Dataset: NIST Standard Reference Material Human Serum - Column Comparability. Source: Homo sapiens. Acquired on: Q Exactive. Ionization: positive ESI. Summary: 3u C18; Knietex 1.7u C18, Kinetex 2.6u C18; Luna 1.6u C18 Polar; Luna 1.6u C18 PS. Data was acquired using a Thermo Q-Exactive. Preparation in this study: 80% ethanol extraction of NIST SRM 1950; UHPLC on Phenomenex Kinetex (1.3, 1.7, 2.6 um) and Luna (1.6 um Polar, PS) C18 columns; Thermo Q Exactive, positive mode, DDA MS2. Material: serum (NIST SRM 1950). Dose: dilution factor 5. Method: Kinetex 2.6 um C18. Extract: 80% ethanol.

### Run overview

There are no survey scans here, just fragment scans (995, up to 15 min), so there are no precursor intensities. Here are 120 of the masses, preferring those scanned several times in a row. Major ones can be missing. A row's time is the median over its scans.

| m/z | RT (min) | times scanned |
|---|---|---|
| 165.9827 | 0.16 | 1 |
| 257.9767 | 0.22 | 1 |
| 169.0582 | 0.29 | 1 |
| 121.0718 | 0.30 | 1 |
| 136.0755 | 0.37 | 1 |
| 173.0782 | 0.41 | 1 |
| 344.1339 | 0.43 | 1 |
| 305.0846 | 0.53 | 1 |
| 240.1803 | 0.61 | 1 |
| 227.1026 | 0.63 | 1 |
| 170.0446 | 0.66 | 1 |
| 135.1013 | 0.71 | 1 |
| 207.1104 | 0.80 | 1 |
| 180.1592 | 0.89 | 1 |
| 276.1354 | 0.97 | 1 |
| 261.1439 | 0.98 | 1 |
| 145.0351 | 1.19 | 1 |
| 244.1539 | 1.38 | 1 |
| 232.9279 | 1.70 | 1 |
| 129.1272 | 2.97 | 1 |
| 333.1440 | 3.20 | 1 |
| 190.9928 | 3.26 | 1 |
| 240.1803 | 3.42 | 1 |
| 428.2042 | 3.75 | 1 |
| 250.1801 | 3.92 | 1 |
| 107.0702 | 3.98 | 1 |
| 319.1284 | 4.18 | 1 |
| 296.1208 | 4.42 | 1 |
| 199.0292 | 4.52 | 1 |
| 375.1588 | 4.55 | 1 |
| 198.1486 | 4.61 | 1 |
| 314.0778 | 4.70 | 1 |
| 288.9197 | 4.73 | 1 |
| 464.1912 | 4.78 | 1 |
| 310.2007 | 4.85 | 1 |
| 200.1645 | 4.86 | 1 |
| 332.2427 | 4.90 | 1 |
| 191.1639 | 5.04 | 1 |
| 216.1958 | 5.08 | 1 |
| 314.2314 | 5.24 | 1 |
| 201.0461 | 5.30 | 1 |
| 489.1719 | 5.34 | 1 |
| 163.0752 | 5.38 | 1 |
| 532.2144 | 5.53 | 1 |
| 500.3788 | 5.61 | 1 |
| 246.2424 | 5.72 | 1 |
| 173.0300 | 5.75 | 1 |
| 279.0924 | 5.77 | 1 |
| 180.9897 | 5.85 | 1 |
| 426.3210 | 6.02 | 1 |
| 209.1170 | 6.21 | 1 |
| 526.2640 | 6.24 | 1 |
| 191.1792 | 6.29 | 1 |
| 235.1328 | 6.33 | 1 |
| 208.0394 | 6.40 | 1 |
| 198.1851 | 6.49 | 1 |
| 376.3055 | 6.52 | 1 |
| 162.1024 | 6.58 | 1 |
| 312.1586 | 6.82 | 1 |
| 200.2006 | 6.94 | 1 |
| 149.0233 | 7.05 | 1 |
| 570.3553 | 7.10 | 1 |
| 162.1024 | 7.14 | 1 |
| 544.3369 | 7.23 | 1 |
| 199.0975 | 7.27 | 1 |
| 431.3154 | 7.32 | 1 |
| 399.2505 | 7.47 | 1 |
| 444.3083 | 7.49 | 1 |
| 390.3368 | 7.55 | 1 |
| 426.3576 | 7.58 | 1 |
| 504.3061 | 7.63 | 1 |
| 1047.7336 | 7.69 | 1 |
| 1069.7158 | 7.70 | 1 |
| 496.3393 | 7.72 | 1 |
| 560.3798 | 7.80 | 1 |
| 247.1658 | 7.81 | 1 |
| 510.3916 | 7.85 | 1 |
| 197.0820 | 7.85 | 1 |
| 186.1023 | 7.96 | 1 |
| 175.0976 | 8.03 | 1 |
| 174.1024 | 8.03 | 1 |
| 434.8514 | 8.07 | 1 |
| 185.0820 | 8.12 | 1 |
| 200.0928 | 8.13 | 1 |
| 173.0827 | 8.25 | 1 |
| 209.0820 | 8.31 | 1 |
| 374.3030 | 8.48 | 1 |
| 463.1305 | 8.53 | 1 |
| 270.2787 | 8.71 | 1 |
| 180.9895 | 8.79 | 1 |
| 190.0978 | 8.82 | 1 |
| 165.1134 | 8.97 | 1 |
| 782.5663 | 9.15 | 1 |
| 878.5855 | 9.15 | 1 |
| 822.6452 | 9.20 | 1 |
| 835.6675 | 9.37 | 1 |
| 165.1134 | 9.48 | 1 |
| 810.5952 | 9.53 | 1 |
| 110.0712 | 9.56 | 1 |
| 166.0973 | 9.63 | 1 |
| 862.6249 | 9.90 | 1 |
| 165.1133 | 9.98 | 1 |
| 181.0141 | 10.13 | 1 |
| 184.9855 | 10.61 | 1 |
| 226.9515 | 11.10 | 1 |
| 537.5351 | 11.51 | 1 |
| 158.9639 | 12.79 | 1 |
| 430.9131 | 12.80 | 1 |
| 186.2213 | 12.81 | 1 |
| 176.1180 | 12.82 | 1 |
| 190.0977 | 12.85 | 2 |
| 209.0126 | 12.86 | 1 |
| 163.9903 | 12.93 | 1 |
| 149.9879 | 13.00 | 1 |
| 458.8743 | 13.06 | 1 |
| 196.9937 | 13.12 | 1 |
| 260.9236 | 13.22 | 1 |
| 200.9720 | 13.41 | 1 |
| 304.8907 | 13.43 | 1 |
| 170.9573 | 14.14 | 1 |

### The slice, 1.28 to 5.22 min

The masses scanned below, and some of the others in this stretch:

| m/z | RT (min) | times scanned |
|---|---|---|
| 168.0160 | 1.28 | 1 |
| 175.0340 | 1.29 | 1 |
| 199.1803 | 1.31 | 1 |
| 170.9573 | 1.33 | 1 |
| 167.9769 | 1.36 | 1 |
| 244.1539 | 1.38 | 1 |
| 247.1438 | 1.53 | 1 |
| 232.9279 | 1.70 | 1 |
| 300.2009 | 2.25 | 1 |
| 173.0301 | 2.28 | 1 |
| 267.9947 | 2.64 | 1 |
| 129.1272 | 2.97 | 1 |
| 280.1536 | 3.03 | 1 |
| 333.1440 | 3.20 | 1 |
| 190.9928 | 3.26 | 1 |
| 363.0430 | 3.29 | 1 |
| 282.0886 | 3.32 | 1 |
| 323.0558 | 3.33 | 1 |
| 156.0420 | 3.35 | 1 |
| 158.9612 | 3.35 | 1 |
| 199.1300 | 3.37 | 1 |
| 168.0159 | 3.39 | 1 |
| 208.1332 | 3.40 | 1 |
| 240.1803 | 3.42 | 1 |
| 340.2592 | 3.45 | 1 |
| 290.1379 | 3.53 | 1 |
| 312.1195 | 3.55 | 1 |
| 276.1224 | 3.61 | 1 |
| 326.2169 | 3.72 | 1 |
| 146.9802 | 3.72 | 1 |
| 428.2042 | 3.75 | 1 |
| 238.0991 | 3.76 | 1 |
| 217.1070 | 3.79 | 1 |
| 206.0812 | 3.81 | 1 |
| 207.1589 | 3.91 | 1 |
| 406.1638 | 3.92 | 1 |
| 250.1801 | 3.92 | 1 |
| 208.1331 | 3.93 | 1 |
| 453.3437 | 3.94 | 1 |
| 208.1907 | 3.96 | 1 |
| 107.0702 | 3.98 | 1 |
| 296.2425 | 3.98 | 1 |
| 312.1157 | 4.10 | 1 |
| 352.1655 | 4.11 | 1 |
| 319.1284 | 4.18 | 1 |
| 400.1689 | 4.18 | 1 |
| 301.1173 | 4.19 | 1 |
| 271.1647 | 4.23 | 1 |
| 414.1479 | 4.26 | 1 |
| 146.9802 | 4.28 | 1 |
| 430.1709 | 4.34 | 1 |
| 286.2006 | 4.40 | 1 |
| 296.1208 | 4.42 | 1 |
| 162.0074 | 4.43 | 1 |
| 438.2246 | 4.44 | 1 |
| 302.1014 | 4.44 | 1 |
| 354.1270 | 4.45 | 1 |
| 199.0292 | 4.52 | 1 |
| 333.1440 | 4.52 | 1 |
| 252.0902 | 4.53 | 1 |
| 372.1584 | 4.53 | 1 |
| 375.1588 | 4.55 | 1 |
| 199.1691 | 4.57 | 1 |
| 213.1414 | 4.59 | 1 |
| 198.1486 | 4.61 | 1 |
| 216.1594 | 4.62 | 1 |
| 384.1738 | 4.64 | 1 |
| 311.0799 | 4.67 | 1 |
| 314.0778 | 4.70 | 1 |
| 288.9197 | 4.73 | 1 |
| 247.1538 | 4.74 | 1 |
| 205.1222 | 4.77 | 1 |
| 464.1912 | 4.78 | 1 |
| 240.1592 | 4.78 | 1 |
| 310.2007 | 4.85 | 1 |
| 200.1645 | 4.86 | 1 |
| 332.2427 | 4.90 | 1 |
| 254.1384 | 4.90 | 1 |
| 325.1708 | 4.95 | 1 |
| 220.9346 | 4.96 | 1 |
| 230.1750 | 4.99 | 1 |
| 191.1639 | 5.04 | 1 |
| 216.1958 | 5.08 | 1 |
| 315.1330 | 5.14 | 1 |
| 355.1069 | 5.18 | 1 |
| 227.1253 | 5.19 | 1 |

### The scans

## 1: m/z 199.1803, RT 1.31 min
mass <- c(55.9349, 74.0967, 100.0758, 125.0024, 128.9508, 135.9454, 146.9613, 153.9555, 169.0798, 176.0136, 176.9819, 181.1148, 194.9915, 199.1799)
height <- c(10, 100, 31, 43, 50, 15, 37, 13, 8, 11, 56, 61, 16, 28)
Ion C11H23N2O+, likely [M+H]+ of C11H22N2O; structure open. Much of the strong signal is not assigned to this ion.

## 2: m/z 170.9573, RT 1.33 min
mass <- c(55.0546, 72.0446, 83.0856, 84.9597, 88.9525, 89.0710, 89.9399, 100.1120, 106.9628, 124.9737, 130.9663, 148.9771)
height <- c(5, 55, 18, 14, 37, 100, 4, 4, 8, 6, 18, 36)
No formula scored well. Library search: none.

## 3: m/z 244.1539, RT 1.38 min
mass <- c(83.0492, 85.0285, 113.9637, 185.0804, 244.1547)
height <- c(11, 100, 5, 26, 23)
[M+H]+ of CAR 5:1, C12H21NO4 (rule-based lipid annotation).
Assigned peaks: 244.1547 precursor; 185.0804 C9H13O4+; 85.0285 C4H5O2+; 83.0492 C5H7O+

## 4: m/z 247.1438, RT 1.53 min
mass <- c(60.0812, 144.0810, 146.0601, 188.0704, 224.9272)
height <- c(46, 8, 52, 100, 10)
[M+H]+ of Hypaphorine (C14H18N2O2); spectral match. C[N+](C)(C)C(Cc1c[nH]c2ccccc12)C(=O)[O-]. Class: Carboxylic acids and derivatives.
Assigned peaks: 188.0704 C11H10NO2+; 146.0601 C9H8NO+; 144.0810 C10H10N+; 60.0812 C3H10N+ protonated trimethylamine

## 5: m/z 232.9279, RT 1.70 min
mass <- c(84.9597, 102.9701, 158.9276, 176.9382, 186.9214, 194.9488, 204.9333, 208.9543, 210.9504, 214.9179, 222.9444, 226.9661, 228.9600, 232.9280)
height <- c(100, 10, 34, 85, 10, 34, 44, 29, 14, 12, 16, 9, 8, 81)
Reads as inorganic or metal-containing ion. Confidence 0.80.

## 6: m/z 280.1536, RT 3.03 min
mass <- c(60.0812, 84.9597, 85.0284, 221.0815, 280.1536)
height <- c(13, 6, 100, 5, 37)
Best ion formula, uncertain: C15H22NO4+. This scan alone may not settle the call. Confidence 0.84.
Assigned peaks: 280.1536 precursor; 221.0815 C12H13O4+; 85.0284 C4H5O2+; 60.0812 C3H10N+

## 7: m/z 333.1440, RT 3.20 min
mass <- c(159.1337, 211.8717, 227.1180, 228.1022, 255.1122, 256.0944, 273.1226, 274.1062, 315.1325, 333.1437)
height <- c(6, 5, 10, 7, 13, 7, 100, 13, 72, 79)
Composition C17H21N2O5+; not identified further. Confidence 0.99.
Assigned peaks: 333.1437 precursor; 315.1325 C17H19N2O4+; 274.1062 C15H16NO4+; 273.1226 C15H17N2O3+; 255.1122 C15H15N2O2+; 228.1022 C14H14NO2+; 227.1180 C14H15N2O+
Chance of each structure for C17H20N2O5 [M+H]+: 0.06 CC1=C(CCC(=O)O)C(=O)NC1=Cc1[nH]cc(CCC(=O)O)c1C (in silico); 0.05 CCC1=C(C)C(=O)NC1=Cc1[nH]c(C(=O)O)c(CCC(=O)O)c1C; 0.89 something else

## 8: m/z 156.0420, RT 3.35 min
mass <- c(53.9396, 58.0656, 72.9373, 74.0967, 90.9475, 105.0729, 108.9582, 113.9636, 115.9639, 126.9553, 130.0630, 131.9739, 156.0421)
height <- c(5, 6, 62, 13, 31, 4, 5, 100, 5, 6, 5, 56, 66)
By mass alone: 58.0656 C3H8N+. No formula scored well. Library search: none.

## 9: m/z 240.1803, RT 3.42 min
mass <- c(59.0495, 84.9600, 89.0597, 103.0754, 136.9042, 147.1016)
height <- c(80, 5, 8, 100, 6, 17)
Tetraglyme, COCCOCCOCCOCCOC; C10H22O5, [M+NH4]+. No standard was run. Confidence 0.98. Class: Organooxygen compounds.
Assigned peaks: 147.1016 C7H15O3+ (piece *CCOCCOCCOC); 103.0754 C5H11O2+ (piece *CCOCCOC); 89.0597 C4H9O2+ (piece *COCCOC); 59.0495 C3H7O+
Chance of each structure for C10H22O5 [M+NH4]+: 0.98 Tetraglyme, COCCOCCOCCOCCOC; 0.02 something else

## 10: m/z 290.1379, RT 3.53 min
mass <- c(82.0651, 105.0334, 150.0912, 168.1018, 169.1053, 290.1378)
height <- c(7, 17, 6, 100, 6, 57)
C16H19NO4, seen as [M+H]+. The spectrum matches Benzoylecgonine, C(=O)(O)C1C(OC(=O)c2ccccc2)CC2CCC1N2C (MSI level 2). (Benzenoids / Benzene and substituted derivatives).
Assigned peaks: 290.1378 precursor; 168.1018 C9H14NO2+ (piece *C1CC2CCC(C1C(=O)O)N2C); 150.0912 C9H12NO+; 105.0334 C7H5O+ benzoyl; 82.0651 C5H8N+

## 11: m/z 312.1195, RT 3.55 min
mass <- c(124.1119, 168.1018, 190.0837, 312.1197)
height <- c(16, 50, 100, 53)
Elutes with scan 10, and the two masses fit one molecule, C16H19NO4, as [M+H]+ there and [M+Na]+ here. Benzoylecgonine, CN1C2CCC1C(C(=O)O)C(OC(=O)c1ccccc1)C2; C16H19NO4, [M+Na]+. No standard was run. Confidence 0.93. Class: Benzene and substituted derivatives.
Assigned peaks: 312.1197 precursor; 190.0837 C9H13NNaO2+; 168.1018 C9H14NO2+ (piece *C1CC2CCC(C1C(=O)O)N2C); 124.1119 C8H14N+
Chance of each structure for C16H19NO4 [M+Na]+: 0.93 Benzoylecgonine, CN1C2CCC1C(C(=O)O)C(OC(=O)c1ccccc1)C2; 0.07 something else

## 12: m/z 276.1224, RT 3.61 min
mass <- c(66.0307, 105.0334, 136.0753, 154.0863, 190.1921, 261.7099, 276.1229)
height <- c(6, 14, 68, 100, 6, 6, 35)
Ion C15H18NO4+, likely [M+H]+ of C15H17NO4; structure open. Confidence 0.97. Class: Benzene and substituted derivatives.
Assigned peaks: 276.1229 precursor; 154.0863 C8H12NO2+; 136.0753 C8H10NO+; 105.0334 C7H5O+
Chance of each structure for C15H17NO4 [M+H]+: 0.44 3-benzoyloxy-8-azabicyclo[3.2.1]octane-2-carboxylic acid, O=C(OC1CC2CCC(N2)C1C(=O)O)c1ccccc1; 0.56 something else

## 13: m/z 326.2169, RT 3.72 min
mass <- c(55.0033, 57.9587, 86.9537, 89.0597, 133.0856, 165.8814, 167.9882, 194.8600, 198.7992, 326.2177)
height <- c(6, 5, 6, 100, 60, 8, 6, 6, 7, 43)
Best ion formula, uncertain: C14H32NO7+. Confidence 0.50.
Assigned peaks: 326.2177 precursor; 133.0856 C6H13O3+; 89.0597 C4H9O2+

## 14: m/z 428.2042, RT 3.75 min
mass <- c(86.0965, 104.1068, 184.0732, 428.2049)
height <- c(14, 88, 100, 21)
Likely the lipid LPC 9:1;O2 (C17H34NO9P, [M+H]+). Confidence 0.77.
Assigned peaks: 428.2049 precursor; 184.0732 C5H15NO4P+; 104.1068 C5H14NO+; 86.0965 C5H12N+

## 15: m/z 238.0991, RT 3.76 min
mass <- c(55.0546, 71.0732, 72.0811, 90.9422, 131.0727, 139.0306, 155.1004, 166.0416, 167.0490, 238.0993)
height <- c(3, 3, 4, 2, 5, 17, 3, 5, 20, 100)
Composition C13H17ClNO+; not identified further. Confidence 1.00. Class: Oxazinanes.
Assigned peaks: 238.0993 precursor; 167.0490 C9H10ClN+•; 166.0416 C9H9ClN+; 139.0306 C8H8Cl+; 131.0727 C9H9N+•; 72.0811 C4H10N+; 55.0546 C4H7+

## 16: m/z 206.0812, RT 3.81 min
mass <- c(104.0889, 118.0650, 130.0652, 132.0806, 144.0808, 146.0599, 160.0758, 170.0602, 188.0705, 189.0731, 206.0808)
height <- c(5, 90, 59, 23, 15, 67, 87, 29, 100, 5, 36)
[M+H]+, C11H11NO3, O=C(O)C(O)Cc1c[nH]c2ccccc12, Indolelactic acid [level 2]. Compound class: Indoles and derivatives.
Assigned peaks: 206.0808 precursor; 188.0705 C11H10NO2+; 170.0602 C11H8NO+; 160.0758 C10H10NO+; 146.0599 C9H8NO+; 144.0808 C10H10N+; 132.0806 C9H10N+ (piece *Cc1c[nH]c2ccccc12); 130.0652 C9H8N+ indolylmethyl (quinolinium); 118.0650 C8H8N+ (piece *c1c[nH]c2ccccc12)

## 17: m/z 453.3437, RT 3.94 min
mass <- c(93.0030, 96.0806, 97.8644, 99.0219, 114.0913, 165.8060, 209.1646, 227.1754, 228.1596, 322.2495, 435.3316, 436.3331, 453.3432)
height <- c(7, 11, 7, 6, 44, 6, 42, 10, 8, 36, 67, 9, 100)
Composition C24H45N4O4+; not identified further. Confidence 0.99. Class: Lactams.
Assigned peaks: 453.3432 precursor; 435.3316 C24H43N4O3+; 322.2495 C18H32N3O2+; 228.1596 C12H22NO3+; 227.1754 C12H23N2O2+; 209.1646 C12H21N2O+; 114.0913 C6H12NO+; 96.0806 C6H10N+

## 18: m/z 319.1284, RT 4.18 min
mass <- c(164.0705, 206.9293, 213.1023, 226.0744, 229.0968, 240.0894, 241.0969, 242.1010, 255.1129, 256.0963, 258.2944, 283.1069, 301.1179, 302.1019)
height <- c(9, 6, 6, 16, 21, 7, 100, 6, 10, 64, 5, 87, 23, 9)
Ion C16H19N2O5+, likely [M+H]+ of C16H18N2O5; structure open. Confidence 0.99.
Assigned peaks: 302.1019 C16H16NO5+; 301.1179 C16H17N2O4+; 283.1069 C16H15N2O3+; 256.0963 C15H14NO3+; 255.1129 C15H15N2O2+; 241.0969 C14H13N2O2+; 229.0968 C13H13N2O2+; 226.0744 C13H10N2O2+•; 213.1023 C13H13N2O+; 164.0705 C9H10NO2+
Chance of each structure for C16H18N2O5 [M+H]+: 0.19 C=CC1=C(C)C(=O)NC1(O)C=C1NC(=O)C(CCC(=O)O)=C1C; 0.08 C=CC1=C(C)C(=O)NC1=CC1(O)NC(=O)C(CCC(=O)O)=C1C; 0.06 C=CC1=C(C)C(O)(C=C2NC(=O)C(CCC(=O)O)=C2C)NC1=O; 0.67 something else

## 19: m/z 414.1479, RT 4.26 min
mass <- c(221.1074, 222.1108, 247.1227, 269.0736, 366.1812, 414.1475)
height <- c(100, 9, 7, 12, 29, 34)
Ion C21H24N3O4S+, likely [M+H]+ of C21H23N3O4S; structure open. Confidence 0.98. Class: Benzothiazepines.
Assigned peaks: 414.1475 precursor; 366.1812 C21H24N3O3+; 269.0736 C15H13N2OS+; 247.1227 C17H15N2+; 221.1074 C15H13N2+
Chance of each structure for C21H23N3O4S [M+H]+: 0.20 O=C(O)COCCN1CCN(C2=Nc3ccccc3S(=O)c3ccccc32)CC1 (in silico); 0.80 something else

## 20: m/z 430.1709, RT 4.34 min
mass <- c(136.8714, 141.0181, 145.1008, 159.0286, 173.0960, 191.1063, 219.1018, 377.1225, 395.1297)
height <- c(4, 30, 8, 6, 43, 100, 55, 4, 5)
Ion C19H28NO10+, likely [M+NH4]+ of C19H24O10; structure open. Confidence 0.96.
Assigned peaks: 377.1225 C19H21O8+; 219.1018 C13H15O3+; 191.1063 C12H15O2+; 173.0960 C12H13O+; 159.0286 C6H7O5+; 145.1008 C11H13+; 141.0181 C6H5O4+
Chance of each structure for C19H24O10 [M+NH4]+: 0.14 CC(Cc1ccc(C(C)C(=O)OC2OC(C(=O)O)C(O)C(O)C2O)cc1)C(=O)O; 0.04 CC(Cc1ccc(C(C)C(=O)O)cc1)C(=O)OC1OC(C(=O)O)C(O)C(O)C1O (in silico); 0.82 something else

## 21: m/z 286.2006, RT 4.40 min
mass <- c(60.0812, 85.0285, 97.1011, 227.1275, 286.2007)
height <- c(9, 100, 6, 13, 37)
Composition C15H28NO4+; not identified further. Confidence 1.00. Class: Fatty Acyls.
Assigned peaks: 286.2007 precursor; 227.1275 C12H19O4+; 97.1011 C7H13+; 85.0285 C4H5O2+; 60.0812 C3H10N+

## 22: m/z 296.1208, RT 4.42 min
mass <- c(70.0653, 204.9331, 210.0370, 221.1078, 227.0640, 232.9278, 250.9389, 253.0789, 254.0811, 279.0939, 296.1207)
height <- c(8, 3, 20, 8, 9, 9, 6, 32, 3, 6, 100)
C17H17N3S, [M+H]+, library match (level 2). SMILES c1ccc2c(c1)N=C(N1CCNCC1)c1ccccc1S2. Compound class: Benzothiazepines.
Assigned peaks: 296.1207 precursor; 279.0939 C17H15N2S+; 253.0789 C15H13N2S+; 227.0640 C13H11N2S+; 221.1078 C15H13N2+; 210.0370 C13H8NS+ (piece *C1=Nc2ccccc2Sc2ccccc21); 70.0653 C4H8N+

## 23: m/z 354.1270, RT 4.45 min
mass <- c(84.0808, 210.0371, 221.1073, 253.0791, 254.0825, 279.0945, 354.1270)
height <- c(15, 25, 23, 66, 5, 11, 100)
Ion C19H20N3O2S+, likely [M+H]+ of C19H19N3O2S; structure open. Confidence 0.99. Class: Benzothiazepines.
Assigned peaks: 354.1270 precursor; 279.0945 C17H15N2S+; 253.0791 C15H13N2S+; 221.1073 C15H13N2+; 210.0371 C13H8NS+; 84.0808 C5H10N+
Chance of each structure for C19H19N3O2S [M+H]+: 0.20 O=C(O)CN1CCN(C2=Nc3ccccc3Sc3ccccc32)CC1 (in silico); 0.80 something else

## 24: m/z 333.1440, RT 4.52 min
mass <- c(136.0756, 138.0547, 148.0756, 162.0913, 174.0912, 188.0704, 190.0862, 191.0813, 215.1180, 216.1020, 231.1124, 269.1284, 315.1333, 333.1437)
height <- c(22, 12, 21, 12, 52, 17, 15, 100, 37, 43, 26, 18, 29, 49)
Ion C17H21N2O5+, likely [M+H]+ of C17H20N2O5; structure open. Confidence 0.87.
Assigned peaks: 333.1437 precursor; 315.1333 C17H19N2O4+; 269.1284 C16H17N2O2+; 231.1124 C13H15N2O2+; 216.1020 C13H14NO2+; 215.1180 C13H15N2O+; 191.0813 C10H11N2O2+; 190.0862 C11H12NO2+; 188.0704 C11H10NO2+; 174.0912 C11H12NO+; 162.0913 C10H12NO+; 148.0756 C9H10NO+; 138.0547 C7H8NO2+; 136.0756 C8H10NO+

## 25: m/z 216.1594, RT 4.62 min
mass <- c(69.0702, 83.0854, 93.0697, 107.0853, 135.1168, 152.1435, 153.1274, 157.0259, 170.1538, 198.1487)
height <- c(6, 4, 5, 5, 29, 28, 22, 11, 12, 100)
Ion C11H22NO3+, likely [M+H]+ of C11H21NO3; structure open. Confidence 0.96.
Assigned peaks: 198.1487 C11H20NO2+; 170.1538 C10H20NO+; 153.1274 C10H17O+; 152.1435 C10H18N+; 135.1168 C10H15+; 107.0853 C8H11+; 93.0697 C7H9+; 83.0854 C6H11+; 69.0702 C5H9+
Chance of each structure for C11H21NO3 [M+H]+: 0.19 11-amino-11-oxoundecanoic acid, NC(=O)CCCCCCCCCC(=O)O (in silico); 0.03 11-amino-2-oxoundecanoic acid, NCCCCCCCCCC(=O)C(=O)O; 0.78 something else

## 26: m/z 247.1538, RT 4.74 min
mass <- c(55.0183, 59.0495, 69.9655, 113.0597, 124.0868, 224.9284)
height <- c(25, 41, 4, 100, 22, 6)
Ion C12H23O5+, likely [M+H]+ of C12H22O5; structure open. Confidence 0.99.
Assigned peaks: 113.0597 C6H9O2+; 59.0495 C3H7O+; 55.0183 C3H3O+

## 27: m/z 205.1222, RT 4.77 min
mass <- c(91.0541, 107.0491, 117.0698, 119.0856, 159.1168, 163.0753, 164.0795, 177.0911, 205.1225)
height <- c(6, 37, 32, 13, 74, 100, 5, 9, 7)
Composition C13H17O2+; not identified further. Confidence 1.00. Class: Phenylpropanoic acids.
Assigned peaks: 205.1225 precursor; 177.0911 C11H13O2+; 163.0753 C10H11O2+; 159.1168 C12H15+; 119.0856 C9H11+; 117.0698 C9H9+; 107.0491 C7H7O+; 91.0541 C7H7+

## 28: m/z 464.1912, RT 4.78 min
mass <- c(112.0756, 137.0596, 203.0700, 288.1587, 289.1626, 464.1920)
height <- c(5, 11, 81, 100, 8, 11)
Ion C23H30NO9+, likely [M+H]+ of C23H29NO9; structure open. Confidence 0.99. Class: Organooxygen compounds.
Assigned peaks: 464.1920 precursor; 288.1587 C17H22NO3+; 203.0700 C12H11O3+; 137.0596 C8H9O2+; 112.0756 C6H10NO+
Chance of each structure for C23H29NO9 [M+H]+: 0.21 COc1cc(C=CC=CC(=O)N2CCCCC2)ccc1OC1OC(C(=O)O)C(O)C(O)C1O (in silico); 0.03 COc1ccc(C=CC=CC(=O)N2CCCCC2)cc1OC1OC(C(=O)O)C(O)C(O)C1O (in silico); 0.76 something else

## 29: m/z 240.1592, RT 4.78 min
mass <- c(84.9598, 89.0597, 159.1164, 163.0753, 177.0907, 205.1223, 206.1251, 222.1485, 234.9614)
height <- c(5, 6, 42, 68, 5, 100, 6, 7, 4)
Likely 2-Hydroxyibuprofen, CC(C(=O)O)c1ccc(CC(C)(C)O)cc1 (C13H18O3, [M+NH4]+). Confidence 0.81. Class: Phenylpropanoic acids.
Assigned peaks: 222.1485 C13H20NO2+; 205.1223 C13H17O2+; 177.0907 C11H13O2+; 163.0753 C10H11O2+ (piece *Cc1ccc(C(C)C(=O)O)cc1); 159.1164 C12H15+
Chance of each structure for C13H18O3 [M+NH4]+: 0.81 2-Hydroxyibuprofen, CC(C(=O)O)c1ccc(CC(C)(C)O)cc1; 0.19 something else

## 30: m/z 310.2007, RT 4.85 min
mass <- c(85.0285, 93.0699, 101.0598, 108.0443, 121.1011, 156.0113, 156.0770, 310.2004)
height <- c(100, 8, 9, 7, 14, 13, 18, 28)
Level 3: CAR 10:3 | C17H27NO4 | [M+H]+.
Assigned peaks: 310.2004 precursor; 121.1011 C9H13+; 108.0443 C6H6NO+; 101.0598 C5H9O2+; 93.0699 C7H9+; 85.0285 C4H5O2+

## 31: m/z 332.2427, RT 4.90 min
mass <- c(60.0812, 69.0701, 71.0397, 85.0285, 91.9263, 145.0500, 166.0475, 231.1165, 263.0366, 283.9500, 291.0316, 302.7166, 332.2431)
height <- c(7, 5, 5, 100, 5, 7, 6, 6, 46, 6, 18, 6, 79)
[M+H]+ of CAR 10:0;O, C17H33NO5 (rule-based lipid annotation). Only the carbons, unsaturation and extra oxygens of the chain are known.
Assigned peaks: 332.2431 precursor; 145.0500 C6H9O4+; 85.0285 C4H5O2+; 69.0701 C5H9+; 60.0812 C3H10N+

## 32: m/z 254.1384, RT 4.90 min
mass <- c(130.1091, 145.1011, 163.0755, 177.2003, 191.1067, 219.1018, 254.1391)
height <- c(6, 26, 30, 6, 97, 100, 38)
Ibuprofen carboxy acid, CC(Cc1ccc(C(C)C(=O)O)cc1)C(=O)O; C13H16O4, [M+NH4]+. No standard was run. Confidence 0.91. Class: Phenylpropanoic acids.
Assigned peaks: 254.1391 precursor; 219.1018 C13H15O3+; 191.1067 C12H15O2+; 163.0755 C10H11O2+; 145.1011 C11H13+
Chance of each structure for C13H16O4 [M+NH4]+: 0.91 Ibuprofen carboxy acid, CC(Cc1ccc(C(C)C(=O)O)cc1)C(=O)O; 0.09 something else

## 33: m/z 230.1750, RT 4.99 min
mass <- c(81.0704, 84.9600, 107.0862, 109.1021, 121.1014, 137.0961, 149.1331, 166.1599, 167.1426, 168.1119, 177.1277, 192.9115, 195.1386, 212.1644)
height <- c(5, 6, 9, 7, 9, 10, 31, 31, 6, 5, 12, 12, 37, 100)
Composition C12H24NO3+; not identified further. Confidence 1.00.
Assigned peaks: 212.1644 C12H22NO2+; 195.1386 C12H19O2+; 177.1277 C12H17O+; 167.1426 C11H19O+; 166.1599 C11H20N+; 149.1331 C11H17+; 137.0961 C9H13O+; 121.1014 C9H13+; 109.1021 C8H13+; 107.0862 C8H11+; 81.0704 C6H9+

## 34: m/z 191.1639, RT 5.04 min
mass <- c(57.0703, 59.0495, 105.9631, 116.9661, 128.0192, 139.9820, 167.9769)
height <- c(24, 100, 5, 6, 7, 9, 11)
Ion C10H23O3+, likely [M+H]+ of C10H22O3; structure open. Confidence 0.99. Class: Organooxygen compounds.
Assigned peaks: 59.0495 C3H7O+; 57.0703 C4H9+
Chance of each structure for C10H22O3 [M+H]+: 0.21 1-(1-butoxypropan-2-yloxy)propan-2-ol, CCCCOCC(C)OCC(C)O; 0.05 3-(3-butoxypropoxy)propan-1-ol, CCCCOCCCOCCCO (in silico); 0.04 2-(2-butoxypropoxy)propan-1-ol, CCCCOC(C)COC(C)CO; 0.70 something else

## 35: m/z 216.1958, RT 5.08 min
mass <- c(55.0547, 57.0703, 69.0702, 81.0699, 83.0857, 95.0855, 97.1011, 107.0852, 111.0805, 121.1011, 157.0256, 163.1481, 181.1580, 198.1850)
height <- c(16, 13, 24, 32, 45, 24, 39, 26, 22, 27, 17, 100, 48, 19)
Composition C12H26NO2+; not identified further. Confidence 1.00.
Assigned peaks: 198.1850 C12H24NO+; 181.1580 C12H21O+; 163.1481 C12H19+; 121.1011 C9H13+; 111.0805 C7H11O+; 107.0852 C8H11+; 97.1011 C7H13+; 95.0855 C7H11+; 83.0857 C6H11+; 81.0699 C6H9+; 69.0702 C5H9+; 57.0703 C4H9+; 55.0547 C4H7+

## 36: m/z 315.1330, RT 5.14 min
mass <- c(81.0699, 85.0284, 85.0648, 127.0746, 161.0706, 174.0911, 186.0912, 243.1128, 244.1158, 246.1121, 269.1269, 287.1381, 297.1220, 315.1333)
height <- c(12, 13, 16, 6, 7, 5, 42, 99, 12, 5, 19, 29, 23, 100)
Composition C17H19N2O4+; not identified further. Confidence 0.98.
Assigned peaks: 315.1333 precursor; 287.1381 C16H19N2O3+; 246.1121 C14H16NO3+; 243.1128 C14H15N2O2+; 186.0912 C12H12NO+; 174.0911 C11H12NO+; 161.0706 C9H9N2O+; 127.0746 C7H11O2+; 85.0648 C5H9O+; 85.0284 C4H5O2+; 81.0699 C6H9+

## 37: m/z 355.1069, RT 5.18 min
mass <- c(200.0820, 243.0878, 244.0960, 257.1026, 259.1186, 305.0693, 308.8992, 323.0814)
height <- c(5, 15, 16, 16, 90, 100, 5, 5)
Ion C14H19N4O5S+, likely [M+H]+ of C14H18N4O5S; structure open. Confidence 0.97.
Assigned peaks: 323.0814 C13H15N4O4S+; 305.0693 C13H13N4O3S+; 259.1186 C13H15N4O2+; 257.1026 C13H13N4O2+; 244.0960 C12H12N4O2+•; 243.0878 C12H11N4O2+; 200.0820 C11H10N3O+

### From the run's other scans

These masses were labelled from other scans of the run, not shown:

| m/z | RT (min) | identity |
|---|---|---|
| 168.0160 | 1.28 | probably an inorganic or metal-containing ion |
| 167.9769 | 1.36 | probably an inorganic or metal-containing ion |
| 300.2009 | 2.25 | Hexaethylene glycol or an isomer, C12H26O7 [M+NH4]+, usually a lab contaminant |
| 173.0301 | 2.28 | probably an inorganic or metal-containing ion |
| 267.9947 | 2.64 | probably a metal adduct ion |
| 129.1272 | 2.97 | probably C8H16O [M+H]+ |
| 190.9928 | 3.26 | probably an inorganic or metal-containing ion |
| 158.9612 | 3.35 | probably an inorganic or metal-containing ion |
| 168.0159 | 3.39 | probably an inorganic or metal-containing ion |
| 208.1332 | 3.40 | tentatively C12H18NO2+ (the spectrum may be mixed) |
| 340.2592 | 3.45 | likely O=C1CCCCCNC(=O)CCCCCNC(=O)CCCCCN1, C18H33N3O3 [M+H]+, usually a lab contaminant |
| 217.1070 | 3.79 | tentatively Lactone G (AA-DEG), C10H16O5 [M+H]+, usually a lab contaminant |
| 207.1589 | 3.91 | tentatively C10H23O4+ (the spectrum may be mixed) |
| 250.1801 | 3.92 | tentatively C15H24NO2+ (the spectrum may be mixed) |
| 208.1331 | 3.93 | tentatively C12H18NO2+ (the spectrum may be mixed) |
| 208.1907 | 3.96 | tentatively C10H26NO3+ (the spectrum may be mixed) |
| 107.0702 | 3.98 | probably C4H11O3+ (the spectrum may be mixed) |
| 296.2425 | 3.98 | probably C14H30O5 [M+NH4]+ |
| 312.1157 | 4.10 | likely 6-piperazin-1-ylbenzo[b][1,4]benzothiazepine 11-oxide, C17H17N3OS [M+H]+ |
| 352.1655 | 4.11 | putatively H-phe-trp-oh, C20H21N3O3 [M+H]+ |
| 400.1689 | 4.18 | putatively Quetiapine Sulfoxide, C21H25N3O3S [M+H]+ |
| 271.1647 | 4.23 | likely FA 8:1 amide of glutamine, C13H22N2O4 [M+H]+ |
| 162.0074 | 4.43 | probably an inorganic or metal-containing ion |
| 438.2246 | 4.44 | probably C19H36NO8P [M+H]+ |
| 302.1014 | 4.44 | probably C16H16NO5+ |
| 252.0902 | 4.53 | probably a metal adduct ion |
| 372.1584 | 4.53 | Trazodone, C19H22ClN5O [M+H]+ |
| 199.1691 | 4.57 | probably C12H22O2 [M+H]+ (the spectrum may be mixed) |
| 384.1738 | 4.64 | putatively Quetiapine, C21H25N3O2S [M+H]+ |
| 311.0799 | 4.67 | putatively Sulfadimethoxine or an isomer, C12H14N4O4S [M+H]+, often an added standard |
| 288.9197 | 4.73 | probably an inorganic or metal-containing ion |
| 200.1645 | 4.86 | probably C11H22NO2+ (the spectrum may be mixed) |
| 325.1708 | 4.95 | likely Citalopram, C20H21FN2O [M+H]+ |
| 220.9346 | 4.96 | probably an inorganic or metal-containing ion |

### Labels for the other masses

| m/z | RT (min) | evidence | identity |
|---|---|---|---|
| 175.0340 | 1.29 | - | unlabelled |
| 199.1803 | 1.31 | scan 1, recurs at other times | probably C11H22N2O [M+H]+ (the spectrum may be mixed) (perhaps background, or a peak's tail) |
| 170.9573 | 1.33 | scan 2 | unlabelled |
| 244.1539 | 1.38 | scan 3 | CAR 5:1, C12H21NO4 [M+H]+ |
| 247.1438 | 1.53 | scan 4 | putatively Hypaphorine, C14H18N2O2 [M+H]+ |
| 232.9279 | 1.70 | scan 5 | probably an inorganic or metal-containing ion |
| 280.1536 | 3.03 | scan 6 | tentatively C15H22NO4+ |
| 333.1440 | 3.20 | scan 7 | C17H21N2O5+ |
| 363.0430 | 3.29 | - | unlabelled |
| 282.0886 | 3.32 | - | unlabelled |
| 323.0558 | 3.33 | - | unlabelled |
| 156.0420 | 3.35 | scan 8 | unlabelled |
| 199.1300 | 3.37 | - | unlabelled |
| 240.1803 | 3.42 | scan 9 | Tetraglyme, C10H22O5 [M+NH4]+, usually a lab contaminant |
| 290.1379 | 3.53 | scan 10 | putatively Benzoylecgonine, C16H19NO4 [M+H]+ |
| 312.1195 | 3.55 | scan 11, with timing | probably [M+Na]+ of the molecule that gives 290.1379 (putatively Benzoylecgonine) |
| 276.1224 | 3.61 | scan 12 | probably C15H17NO4 [M+H]+ |
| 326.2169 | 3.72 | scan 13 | tentatively C14H32NO7+ |
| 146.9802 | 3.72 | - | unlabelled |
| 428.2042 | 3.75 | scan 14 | likely LPC 9:1;O2, C17H34NO9P [M+H]+ |
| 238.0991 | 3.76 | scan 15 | C13H17ClNO+ |
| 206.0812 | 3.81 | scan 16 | putatively Indolelactic acid, C11H11NO3 [M+H]+ |
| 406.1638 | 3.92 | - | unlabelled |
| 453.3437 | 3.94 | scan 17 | C24H45N4O4+ |
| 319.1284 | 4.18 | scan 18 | probably C16H18N2O5 [M+H]+ |
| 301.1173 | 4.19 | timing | probably [M+H-H2O]+ of the molecule that gives 319.1284 (C16H18N2O5) |
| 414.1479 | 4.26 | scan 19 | probably C21H23N3O4S [M+H]+ |
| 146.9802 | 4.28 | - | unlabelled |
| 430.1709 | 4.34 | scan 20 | probably C19H24O10 [M+NH4]+ |
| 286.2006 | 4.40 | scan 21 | C15H28NO4+ |
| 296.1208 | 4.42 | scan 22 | putatively c1ccc2c(c1)N=C(N1CCNCC1)c1ccccc1S2, C17H17N3S [M+H]+ |
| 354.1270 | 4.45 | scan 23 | probably C19H19N3O2S [M+H]+ |
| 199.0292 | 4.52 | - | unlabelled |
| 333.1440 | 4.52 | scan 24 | probably C17H20N2O5 [M+H]+ |
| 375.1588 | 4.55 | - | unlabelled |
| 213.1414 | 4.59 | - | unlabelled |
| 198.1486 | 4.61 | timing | probably [M+H-H2O]+ of the molecule that gives 216.1594 (C11H21NO3) |
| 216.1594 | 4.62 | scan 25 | probably C11H21NO3 [M+H]+ |
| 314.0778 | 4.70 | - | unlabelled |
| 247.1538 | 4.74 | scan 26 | probably C12H22O5 [M+H]+ |
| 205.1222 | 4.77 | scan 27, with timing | probably [M+H-H2O]+ of the molecule that gives 240.1592 (likely 2-Hydroxyibuprofen) |
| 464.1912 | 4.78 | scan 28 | probably C23H29NO9 [M+H]+ |
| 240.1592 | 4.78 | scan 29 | likely 2-Hydroxyibuprofen, C13H18O3 [M+NH4]+ |
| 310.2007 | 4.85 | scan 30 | CAR 10:3, C17H27NO4 [M+H]+ |
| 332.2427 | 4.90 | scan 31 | CAR 10:0;O, C17H33NO5 [M+H]+ |
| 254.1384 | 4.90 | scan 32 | Ibuprofen carboxy acid, C13H16O4 [M+NH4]+ |
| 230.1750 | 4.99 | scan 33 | C12H24NO3+ |
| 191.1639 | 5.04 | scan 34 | probably C10H22O3 [M+H]+ |
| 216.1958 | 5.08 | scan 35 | C12H26NO2+ |
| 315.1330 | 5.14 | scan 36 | C17H19N2O4+ |
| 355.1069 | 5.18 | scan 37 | probably C14H18N4O5S [M+H]+ |
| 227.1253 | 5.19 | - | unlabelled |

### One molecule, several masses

- At 3.53 min, 2 masses probably come from one molecule, putatively Benzoylecgonine (C16H19NO4): 290.1379 [M+H]+ and 312.1195 [M+Na]+.
- At 4.18 min, 2 masses probably come from one molecule, C16H18N2O5: 319.1284 [M+H]+ and 301.1173 [M+H-H2O]+.
- At 4.62 min, 2 masses probably come from one molecule, C11H21NO3: 216.1594 [M+H]+ and 198.1486 [M+H-H2O]+.
- At 4.78 min, 2 masses probably come from one molecule, likely 2-Hydroxyibuprofen (C13H18O3): 240.1592 [M+NH4]+ and 205.1222 [M+H-H2O]+.